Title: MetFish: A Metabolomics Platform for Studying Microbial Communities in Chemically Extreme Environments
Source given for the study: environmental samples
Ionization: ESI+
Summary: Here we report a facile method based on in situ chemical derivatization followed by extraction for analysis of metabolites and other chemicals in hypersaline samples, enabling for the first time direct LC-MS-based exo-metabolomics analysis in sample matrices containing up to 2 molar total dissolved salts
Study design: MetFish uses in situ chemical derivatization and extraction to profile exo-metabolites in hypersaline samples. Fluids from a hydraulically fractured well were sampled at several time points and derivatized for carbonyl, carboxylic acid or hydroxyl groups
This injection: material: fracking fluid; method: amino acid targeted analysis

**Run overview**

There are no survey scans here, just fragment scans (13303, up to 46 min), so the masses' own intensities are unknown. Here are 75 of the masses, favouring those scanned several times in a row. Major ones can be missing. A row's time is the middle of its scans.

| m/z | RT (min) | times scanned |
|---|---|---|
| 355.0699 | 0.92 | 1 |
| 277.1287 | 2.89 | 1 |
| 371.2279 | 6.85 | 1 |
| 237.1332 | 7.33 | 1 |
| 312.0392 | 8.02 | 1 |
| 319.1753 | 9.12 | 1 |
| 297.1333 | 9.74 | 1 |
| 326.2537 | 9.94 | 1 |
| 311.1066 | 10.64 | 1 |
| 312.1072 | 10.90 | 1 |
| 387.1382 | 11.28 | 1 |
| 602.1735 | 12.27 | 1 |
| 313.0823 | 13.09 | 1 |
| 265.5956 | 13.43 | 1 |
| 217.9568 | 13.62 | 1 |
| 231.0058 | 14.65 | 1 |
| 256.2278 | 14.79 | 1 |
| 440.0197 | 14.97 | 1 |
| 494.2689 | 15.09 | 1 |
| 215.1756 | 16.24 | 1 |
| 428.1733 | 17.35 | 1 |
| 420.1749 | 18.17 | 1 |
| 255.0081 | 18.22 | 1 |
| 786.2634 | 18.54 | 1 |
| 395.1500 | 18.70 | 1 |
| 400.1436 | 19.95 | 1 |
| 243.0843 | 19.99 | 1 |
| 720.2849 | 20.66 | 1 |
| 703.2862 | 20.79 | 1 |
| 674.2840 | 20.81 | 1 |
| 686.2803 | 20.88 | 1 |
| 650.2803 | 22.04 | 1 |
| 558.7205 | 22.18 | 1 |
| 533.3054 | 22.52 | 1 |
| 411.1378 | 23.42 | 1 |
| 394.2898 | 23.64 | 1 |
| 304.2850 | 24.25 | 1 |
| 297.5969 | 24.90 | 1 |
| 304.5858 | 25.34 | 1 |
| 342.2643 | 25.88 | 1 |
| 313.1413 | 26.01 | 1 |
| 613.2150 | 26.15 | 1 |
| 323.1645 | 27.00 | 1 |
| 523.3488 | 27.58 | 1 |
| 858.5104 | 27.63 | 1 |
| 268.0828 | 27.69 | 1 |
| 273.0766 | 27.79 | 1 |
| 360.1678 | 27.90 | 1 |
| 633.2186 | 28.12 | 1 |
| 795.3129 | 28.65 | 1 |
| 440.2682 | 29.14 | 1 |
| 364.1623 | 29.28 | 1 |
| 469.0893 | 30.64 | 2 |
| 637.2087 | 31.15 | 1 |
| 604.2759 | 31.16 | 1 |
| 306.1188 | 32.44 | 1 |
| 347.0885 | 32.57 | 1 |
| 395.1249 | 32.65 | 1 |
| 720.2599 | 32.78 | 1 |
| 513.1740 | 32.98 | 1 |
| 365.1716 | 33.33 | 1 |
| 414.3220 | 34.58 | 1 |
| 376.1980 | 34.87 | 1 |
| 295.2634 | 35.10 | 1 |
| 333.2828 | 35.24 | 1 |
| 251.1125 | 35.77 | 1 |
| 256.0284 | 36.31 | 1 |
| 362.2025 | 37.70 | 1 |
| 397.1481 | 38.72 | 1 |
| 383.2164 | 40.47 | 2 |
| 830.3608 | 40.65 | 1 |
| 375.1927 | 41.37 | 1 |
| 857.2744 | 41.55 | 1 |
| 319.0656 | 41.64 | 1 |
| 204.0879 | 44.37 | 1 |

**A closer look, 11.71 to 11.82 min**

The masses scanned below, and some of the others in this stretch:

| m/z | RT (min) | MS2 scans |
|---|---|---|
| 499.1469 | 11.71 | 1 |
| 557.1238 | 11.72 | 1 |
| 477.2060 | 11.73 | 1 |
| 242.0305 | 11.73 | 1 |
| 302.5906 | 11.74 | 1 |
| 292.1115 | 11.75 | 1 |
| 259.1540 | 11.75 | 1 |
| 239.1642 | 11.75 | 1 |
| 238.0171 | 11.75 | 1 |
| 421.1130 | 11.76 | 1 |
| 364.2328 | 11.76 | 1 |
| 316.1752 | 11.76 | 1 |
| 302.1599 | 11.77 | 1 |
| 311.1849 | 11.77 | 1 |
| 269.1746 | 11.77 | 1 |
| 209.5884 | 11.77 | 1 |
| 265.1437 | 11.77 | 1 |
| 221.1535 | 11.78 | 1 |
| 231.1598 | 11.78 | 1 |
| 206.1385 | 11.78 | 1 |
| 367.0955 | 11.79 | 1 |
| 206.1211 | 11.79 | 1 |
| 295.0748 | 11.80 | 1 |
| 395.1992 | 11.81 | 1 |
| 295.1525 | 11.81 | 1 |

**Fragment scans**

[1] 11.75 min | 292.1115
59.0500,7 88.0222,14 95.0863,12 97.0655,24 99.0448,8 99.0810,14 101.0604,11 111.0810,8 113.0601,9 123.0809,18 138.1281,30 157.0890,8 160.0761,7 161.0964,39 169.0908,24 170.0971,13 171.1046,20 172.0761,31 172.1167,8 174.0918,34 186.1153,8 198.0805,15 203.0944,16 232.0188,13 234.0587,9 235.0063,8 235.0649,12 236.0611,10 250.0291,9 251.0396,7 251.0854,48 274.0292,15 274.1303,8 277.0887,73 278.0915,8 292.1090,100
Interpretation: Candidate ion formulas, none certain: C14H18N3O2S+ 0.83; C16H19ClNO2+ 0.11. Top candidate: [M+H]+ of C14H17N3O2S. Assuming C14H18N3O2S+: fragments: 251.0854 C12H15N2O2S+, 234.0587 C12H12NO2S+, 172.0761 C11H10NO+, 161.0964 C11H13O+, 160.0761 C10H10NO+, 123.0809 C8H11O+, 113.0601 C6H9O2+, 111.0810 C7H11O+, 101.0604 C5H9O2+, 99.0810 C6H11O+, 99.0448 C5H7O2+, 97.0655 C6H9O+, 95.0863 C7H11+, 88.0222 C3H6NS+, 59.0500 C3H7O+.

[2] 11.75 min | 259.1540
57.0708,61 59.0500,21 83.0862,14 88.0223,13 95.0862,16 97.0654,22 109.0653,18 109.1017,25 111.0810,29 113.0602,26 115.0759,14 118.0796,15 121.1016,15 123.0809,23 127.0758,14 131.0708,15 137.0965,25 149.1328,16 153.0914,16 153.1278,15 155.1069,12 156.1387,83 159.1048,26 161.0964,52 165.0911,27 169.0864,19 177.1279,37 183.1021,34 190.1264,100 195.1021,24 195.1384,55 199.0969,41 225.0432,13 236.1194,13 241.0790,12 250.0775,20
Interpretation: Tentative composition C13H23O5+. Another ion of the same compound would help confirm this. Confidence 0.86.
Peaks: 199.0969 C10H15O4+ (loss of C3H8O); 195.1384 C12H19O2+ (loss of CH2O2 + H2O); 195.1021 C11H15O3+; 183.1021 C10H15O3+ (loss of C3H8O2); 177.1279 C12H17O+; 169.0864 C9H13O3+ (loss of C4H10O2); 165.0911 C10H13O2+; 161.0964 C11H13O+; 155.1069 C9H15O2+; 153.1278 C10H17O+; 153.0914 C9H13O2+; 149.1328 C11H17+; 137.0965 C9H13O+; 131.0708 C6H11O3+; 127.0758 C7H11O2+; 123.0809 C8H11O+; 121.1016 C9H13+; 115.0759 C6H11O2+; 113.0602 C6H9O2+; 111.0810 C7H11O+; 109.1017 C8H13+; 109.0653 C7H9O+; 97.0654 C6H9O+; 95.0862 C7H11+; 83.0862 C6H11+; 59.0500 C3H7O+; 57.0708 C4H9+

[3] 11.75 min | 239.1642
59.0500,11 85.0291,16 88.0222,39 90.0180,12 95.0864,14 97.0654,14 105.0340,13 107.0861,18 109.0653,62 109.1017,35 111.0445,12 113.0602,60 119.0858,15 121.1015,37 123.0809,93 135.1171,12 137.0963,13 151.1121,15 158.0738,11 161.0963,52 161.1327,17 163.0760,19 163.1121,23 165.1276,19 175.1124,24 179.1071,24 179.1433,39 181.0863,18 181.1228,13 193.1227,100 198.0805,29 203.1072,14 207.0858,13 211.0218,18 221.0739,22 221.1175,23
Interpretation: Ion formula C14H23O3+; adduct and structure open. Confidence 0.93.
Peaks: 193.1227 C12H17O2+ (loss of C2H6O); 181.1228 C11H17O2+ (loss of C3H6O); 181.0863 C10H13O3+ (loss of C4H10); 179.1433 C12H19O+ (loss of C2H4O2); 179.1071 C11H15O2+ (loss of C3H8O); 175.1124 C12H15O+; 165.1276 C11H17O+ (loss of C3H6O2); 163.1121 C11H15O+ (loss of C3H8O2); 161.1327 C12H17+ (loss of C2H6O3); 161.0963 C11H13O+; 151.1121 C10H15O+ (loss of C4H8O2); 137.0963 C9H13O+; 135.1171 C10H15+; 123.0809 C8H11O+; 121.1015 C9H13+; 119.0858 C9H11+; 113.0602 C6H9O2+; 111.0445 C6H7O2+; 109.1017 C8H13+; 109.0653 C7H9O+; 107.0861 C8H11+; 105.0340 C7H5O+; 97.0654 C6H9O+; 95.0864 C7H11+; 85.0291 C4H5O2+; 59.0500 C3H7O+

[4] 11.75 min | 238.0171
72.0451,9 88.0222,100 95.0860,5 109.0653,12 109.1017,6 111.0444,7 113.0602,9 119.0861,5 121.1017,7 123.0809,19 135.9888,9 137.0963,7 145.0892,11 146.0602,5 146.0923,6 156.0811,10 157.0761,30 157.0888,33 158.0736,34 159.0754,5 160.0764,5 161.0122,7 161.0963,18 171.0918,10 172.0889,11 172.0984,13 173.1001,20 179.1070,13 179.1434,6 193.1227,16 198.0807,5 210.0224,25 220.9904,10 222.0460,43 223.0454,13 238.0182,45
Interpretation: Neutral losses: CO to 210.0224. Fragments with one fitting formula: 111.0444 C6H7O2+.

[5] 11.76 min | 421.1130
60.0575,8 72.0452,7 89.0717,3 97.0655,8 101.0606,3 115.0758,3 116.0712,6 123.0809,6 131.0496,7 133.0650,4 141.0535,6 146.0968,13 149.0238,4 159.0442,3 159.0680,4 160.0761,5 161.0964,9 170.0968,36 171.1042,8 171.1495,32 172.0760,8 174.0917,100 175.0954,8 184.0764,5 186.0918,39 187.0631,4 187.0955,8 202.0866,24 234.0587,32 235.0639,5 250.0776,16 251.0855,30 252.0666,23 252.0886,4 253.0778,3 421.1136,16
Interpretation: Fragments with one fitting formula: 146.0968 C10H12N+, 123.0809 C8H11O+, 116.0712 C5H10NO2+, 97.0655 C6H9O+, 72.0452 C3H6NO+.

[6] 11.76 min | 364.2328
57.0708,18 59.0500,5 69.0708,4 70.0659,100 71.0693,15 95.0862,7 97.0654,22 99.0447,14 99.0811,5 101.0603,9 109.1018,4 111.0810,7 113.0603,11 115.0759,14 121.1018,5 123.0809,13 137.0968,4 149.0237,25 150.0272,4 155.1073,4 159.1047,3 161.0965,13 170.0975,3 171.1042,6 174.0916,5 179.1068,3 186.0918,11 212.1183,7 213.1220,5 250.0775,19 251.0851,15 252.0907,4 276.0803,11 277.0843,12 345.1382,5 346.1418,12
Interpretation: Tentative composition C17H34NO7+. Confidence 0.56.
Peaks: 186.0918 C12H12NO+; 161.0965 C11H13O+; 155.1073 C9H15O2+; 149.0237 C8H5O3+; 123.0809 C8H11O+; 121.1018 C9H13+; 115.0759 C6H11O2+; 113.0603 C6H9O2+; 111.0810 C7H11O+; 101.0603 C5H9O2+; 99.0811 C6H11O+; 99.0447 C5H7O2+; 97.0654 C6H9O+; 95.0862 C7H11+; 70.0659 C4H8N+; 69.0708 C5H9+; 59.0500 C3H7O+; 57.0708 C4H9+

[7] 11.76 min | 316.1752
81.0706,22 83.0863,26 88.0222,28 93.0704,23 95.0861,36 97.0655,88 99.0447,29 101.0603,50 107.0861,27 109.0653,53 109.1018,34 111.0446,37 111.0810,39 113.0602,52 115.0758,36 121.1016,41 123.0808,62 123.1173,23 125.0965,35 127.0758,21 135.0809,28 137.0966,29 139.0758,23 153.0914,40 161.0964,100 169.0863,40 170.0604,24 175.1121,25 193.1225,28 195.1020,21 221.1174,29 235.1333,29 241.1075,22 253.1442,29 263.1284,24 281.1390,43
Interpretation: Tentative composition C15H26NO6+. Confidence 0.81.
Peaks: 281.1390 C15H21O5+ (loss of H2O + NH3); 263.1284 C15H19O4+ (loss of 2 H2O + NH3); 253.1442 C14H21O4+ (loss of CH5NO2); 241.1075 C12H17O5+ (loss of C3H9NO); 235.1333 C14H19O3+; 221.1174 C13H17O3+; 195.1020 C11H15O3+; 193.1225 C12H17O2+; 175.1121 C12H15O+; 170.0604 C11H8NO+; 169.0863 C9H13O3+; 161.0964 C11H13O+; 153.0914 C9H13O2+; 139.0758 C8H11O2+; 137.0966 C9H13O+; 135.0809 C9H11O+; 127.0758 C7H11O2+; 125.0965 C8H13O+; 123.1173 C9H15+; 123.0808 C8H11O+; 121.1016 C9H13+; 115.0758 C6H11O2+; 113.0602 C6H9O2+; 111.0810 C7H11O+; 111.0446 C6H7O2+; 109.1018 C8H13+; 109.0653 C7H9O+; 107.0861 C8H11+; 101.0603 C5H9O2+; 99.0447 C5H7O2+; 97.0655 C6H9O+; 95.0861 C7H11+; 93.0704 C7H9+; 83.0863 C6H11+; 81.0706 C6H9+

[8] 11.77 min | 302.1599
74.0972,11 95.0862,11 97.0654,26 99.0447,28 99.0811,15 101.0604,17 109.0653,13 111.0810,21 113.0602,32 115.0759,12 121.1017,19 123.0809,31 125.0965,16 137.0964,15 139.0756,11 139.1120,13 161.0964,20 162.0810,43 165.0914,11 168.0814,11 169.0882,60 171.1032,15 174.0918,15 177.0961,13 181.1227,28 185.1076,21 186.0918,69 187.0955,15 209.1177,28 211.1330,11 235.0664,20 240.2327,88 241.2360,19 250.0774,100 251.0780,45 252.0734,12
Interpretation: Neutral losses: C8H13NO5 to 99.0811. Fragments with one fitting formula: 125.0965 C8H13O+, 123.0809 C8H11O+, 121.1017 C9H13+, 115.0759 C6H11O2+, 113.0602 C6H9O2+, 111.0810 C7H11O+, 109.0653 C7H9O+, 101.0604 C5H9O2+, 99.0811 C6H11O+, 99.0447 C5H7O2+, 97.0654 C6H9O+, 95.0862 C7H11+, 74.0972 C4H12N+.

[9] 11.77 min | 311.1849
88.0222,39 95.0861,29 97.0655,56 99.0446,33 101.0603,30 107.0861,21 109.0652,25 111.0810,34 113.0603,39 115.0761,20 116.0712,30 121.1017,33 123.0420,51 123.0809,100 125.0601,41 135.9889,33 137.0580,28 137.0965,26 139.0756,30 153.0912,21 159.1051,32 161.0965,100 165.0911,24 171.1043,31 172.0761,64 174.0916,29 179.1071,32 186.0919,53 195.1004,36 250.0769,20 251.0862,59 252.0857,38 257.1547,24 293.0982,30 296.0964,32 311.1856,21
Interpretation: Neutral losses: 3 H2O to 257.1547. Fragments with one fitting formula: 137.0965 C9H13O+, 125.0601 C7H9O2+, 123.0809 C8H11O+, 121.1017 C9H13+, 116.0712 C5H10NO2+, 115.0761 C6H11O2+, 113.0603 C6H9O2+, 111.0810 C7H11O+, 109.0652 C7H9O+, 107.0861 C8H11+, 101.0603 C5H9O2+, 99.0446 C5H7O2+, 97.0655 C6H9O+, 95.0861 C7H11+.

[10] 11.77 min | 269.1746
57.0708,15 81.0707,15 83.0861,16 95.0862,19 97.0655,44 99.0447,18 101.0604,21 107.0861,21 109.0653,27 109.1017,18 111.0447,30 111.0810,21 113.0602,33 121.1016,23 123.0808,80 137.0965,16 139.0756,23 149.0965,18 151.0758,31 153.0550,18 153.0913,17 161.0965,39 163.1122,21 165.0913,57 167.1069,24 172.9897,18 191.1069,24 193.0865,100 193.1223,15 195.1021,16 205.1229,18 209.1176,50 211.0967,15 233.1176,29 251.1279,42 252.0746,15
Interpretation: Ion formula C15H25O4+; adduct and structure open. Confidence 1.00.
Peaks: 211.0967 C11H15O4+ (loss of C4H10); 209.1176 C12H17O3+ (loss of C3H8O); 205.1229 C13H17O2+; 195.1021 C11H15O3+ (loss of C4H10O); 193.1223 C12H17O2+ (loss of C3H8O2); 191.1069 C12H15O2+; 167.1069 C10H15O2+; 165.0913 C10H13O2+; 163.1122 C11H15O+; 153.0913 C9H13O2+; 153.0550 C8H9O3+; 151.0758 C9H11O2+; 149.0965 C10H13O+; 139.0756 C8H11O2+; 137.0965 C9H13O+; 123.0808 C8H11O+; 121.1016 C9H13+; 113.0602 C6H9O2+; 111.0810 C7H11O+; 111.0447 C6H7O2+; 109.1017 C8H13+; 109.0653 C7H9O+; 107.0861 C8H11+; 101.0604 C5H9O2+; 99.0447 C5H7O2+; 97.0655 C6H9O+; 95.0862 C7H11+; 83.0861 C6H11+; 81.0707 C6H9+; 57.0708 C4H9+

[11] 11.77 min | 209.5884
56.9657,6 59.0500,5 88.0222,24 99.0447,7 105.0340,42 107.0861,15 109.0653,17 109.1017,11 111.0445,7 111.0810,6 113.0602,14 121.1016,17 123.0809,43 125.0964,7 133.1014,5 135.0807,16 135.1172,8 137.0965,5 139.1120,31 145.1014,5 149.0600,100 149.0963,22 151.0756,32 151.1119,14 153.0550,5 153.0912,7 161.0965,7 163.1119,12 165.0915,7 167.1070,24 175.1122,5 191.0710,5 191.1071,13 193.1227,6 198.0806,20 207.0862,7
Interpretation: No annotation.

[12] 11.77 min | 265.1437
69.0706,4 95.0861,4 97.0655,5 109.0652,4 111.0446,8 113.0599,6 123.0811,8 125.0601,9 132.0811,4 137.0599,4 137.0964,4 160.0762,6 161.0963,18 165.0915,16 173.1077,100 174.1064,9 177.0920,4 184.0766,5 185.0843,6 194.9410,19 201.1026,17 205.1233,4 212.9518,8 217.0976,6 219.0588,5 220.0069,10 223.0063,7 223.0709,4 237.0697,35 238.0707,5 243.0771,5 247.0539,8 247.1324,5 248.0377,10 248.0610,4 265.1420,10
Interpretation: Tentative composition C15H21O4+.

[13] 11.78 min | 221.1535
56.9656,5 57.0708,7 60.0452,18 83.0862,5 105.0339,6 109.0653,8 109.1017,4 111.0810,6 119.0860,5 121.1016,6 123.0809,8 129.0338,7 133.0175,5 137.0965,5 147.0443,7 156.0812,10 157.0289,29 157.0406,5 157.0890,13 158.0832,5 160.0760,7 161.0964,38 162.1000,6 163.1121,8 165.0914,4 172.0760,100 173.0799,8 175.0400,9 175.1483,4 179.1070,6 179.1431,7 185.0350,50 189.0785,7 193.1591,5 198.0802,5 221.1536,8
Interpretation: Tentative composition C14H21O2+. Another ion of the same compound would help confirm this. Some main peaks are unassigned, so the spectrum may be mixed.

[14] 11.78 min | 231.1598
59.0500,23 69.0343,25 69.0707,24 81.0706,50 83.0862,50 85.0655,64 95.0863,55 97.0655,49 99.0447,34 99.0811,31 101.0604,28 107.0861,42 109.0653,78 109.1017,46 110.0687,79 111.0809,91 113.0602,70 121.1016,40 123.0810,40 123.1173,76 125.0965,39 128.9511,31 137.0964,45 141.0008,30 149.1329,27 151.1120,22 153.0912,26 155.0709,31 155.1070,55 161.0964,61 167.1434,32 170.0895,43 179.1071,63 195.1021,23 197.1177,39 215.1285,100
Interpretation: Neutral losses: CH2O2 + H2O to 167.1434. Fragments with one fitting formula: 125.0965 C8H13O+, 123.1173 C9H15+, 113.0602 C6H9O2+, 111.0809 C7H11O+, 109.1017 C8H13+, 101.0604 C5H9O2+, 99.0811 C6H11O+, 99.0447 C5H7O2+, 97.0655 C6H9O+, 95.0863 C7H11+, 85.0655 C5H9O+, 83.0862 C6H11+, 81.0706 C6H9+, 69.0707 C5H9+, 69.0343 C4H5O+, 59.0500 C3H7O+.

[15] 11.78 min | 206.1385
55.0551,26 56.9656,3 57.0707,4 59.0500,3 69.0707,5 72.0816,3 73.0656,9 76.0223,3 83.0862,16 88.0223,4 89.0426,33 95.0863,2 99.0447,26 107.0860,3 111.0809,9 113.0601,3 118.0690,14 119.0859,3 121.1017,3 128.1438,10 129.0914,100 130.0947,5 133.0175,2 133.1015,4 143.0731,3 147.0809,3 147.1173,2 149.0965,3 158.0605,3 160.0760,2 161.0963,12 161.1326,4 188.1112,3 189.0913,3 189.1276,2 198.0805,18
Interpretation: Tentative composition C9H20NO4+. Confidence 0.81.
Peaks: 129.0914 C7H13O2+ (loss of C2H7NO2); 128.1438 C8H18N+ (loss of CH2O4); 111.0809 C7H11O+; 99.0447 C5H7O2+; 83.0862 C6H11+; 73.0656 C4H9O+; 69.0707 C5H9+; 57.0707 C4H9+; 55.0551 C4H7+

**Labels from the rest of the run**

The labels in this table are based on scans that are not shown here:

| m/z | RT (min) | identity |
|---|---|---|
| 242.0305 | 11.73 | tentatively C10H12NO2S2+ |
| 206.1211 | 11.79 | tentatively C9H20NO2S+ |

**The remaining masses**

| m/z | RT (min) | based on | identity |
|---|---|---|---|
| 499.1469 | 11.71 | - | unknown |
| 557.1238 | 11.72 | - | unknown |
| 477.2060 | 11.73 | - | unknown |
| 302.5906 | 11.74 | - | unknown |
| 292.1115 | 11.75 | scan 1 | unknown |
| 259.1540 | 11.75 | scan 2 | tentatively C13H23O5+ |
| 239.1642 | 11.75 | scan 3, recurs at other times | C14H23O3+ (perhaps background, or a peak's tail) |
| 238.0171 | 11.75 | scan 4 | unknown |
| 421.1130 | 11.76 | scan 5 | unknown |
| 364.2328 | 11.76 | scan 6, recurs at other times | tentatively C17H34NO7+ (perhaps background, or a peak's tail) |
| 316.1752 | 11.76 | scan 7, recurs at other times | tentatively C15H26NO6+ (perhaps background, or a peak's tail) |
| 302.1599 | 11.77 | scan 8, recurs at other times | unknown (perhaps background, or a peak's tail) |
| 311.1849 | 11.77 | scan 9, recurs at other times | unknown (perhaps background, or a peak's tail) |
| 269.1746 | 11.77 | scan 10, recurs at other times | C15H25O4+ (perhaps background, or a peak's tail) |
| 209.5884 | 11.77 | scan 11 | unknown |
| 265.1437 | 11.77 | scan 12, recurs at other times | tentatively C15H21O4+ (perhaps background, or a peak's tail) |
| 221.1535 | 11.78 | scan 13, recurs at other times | tentatively C14H21O2+ (the spectrum may be mixed) (perhaps background, or a peak's tail) |
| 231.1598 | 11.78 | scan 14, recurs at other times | unknown (perhaps background, or a peak's tail) |
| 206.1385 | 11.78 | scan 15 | tentatively C9H20NO4+ |
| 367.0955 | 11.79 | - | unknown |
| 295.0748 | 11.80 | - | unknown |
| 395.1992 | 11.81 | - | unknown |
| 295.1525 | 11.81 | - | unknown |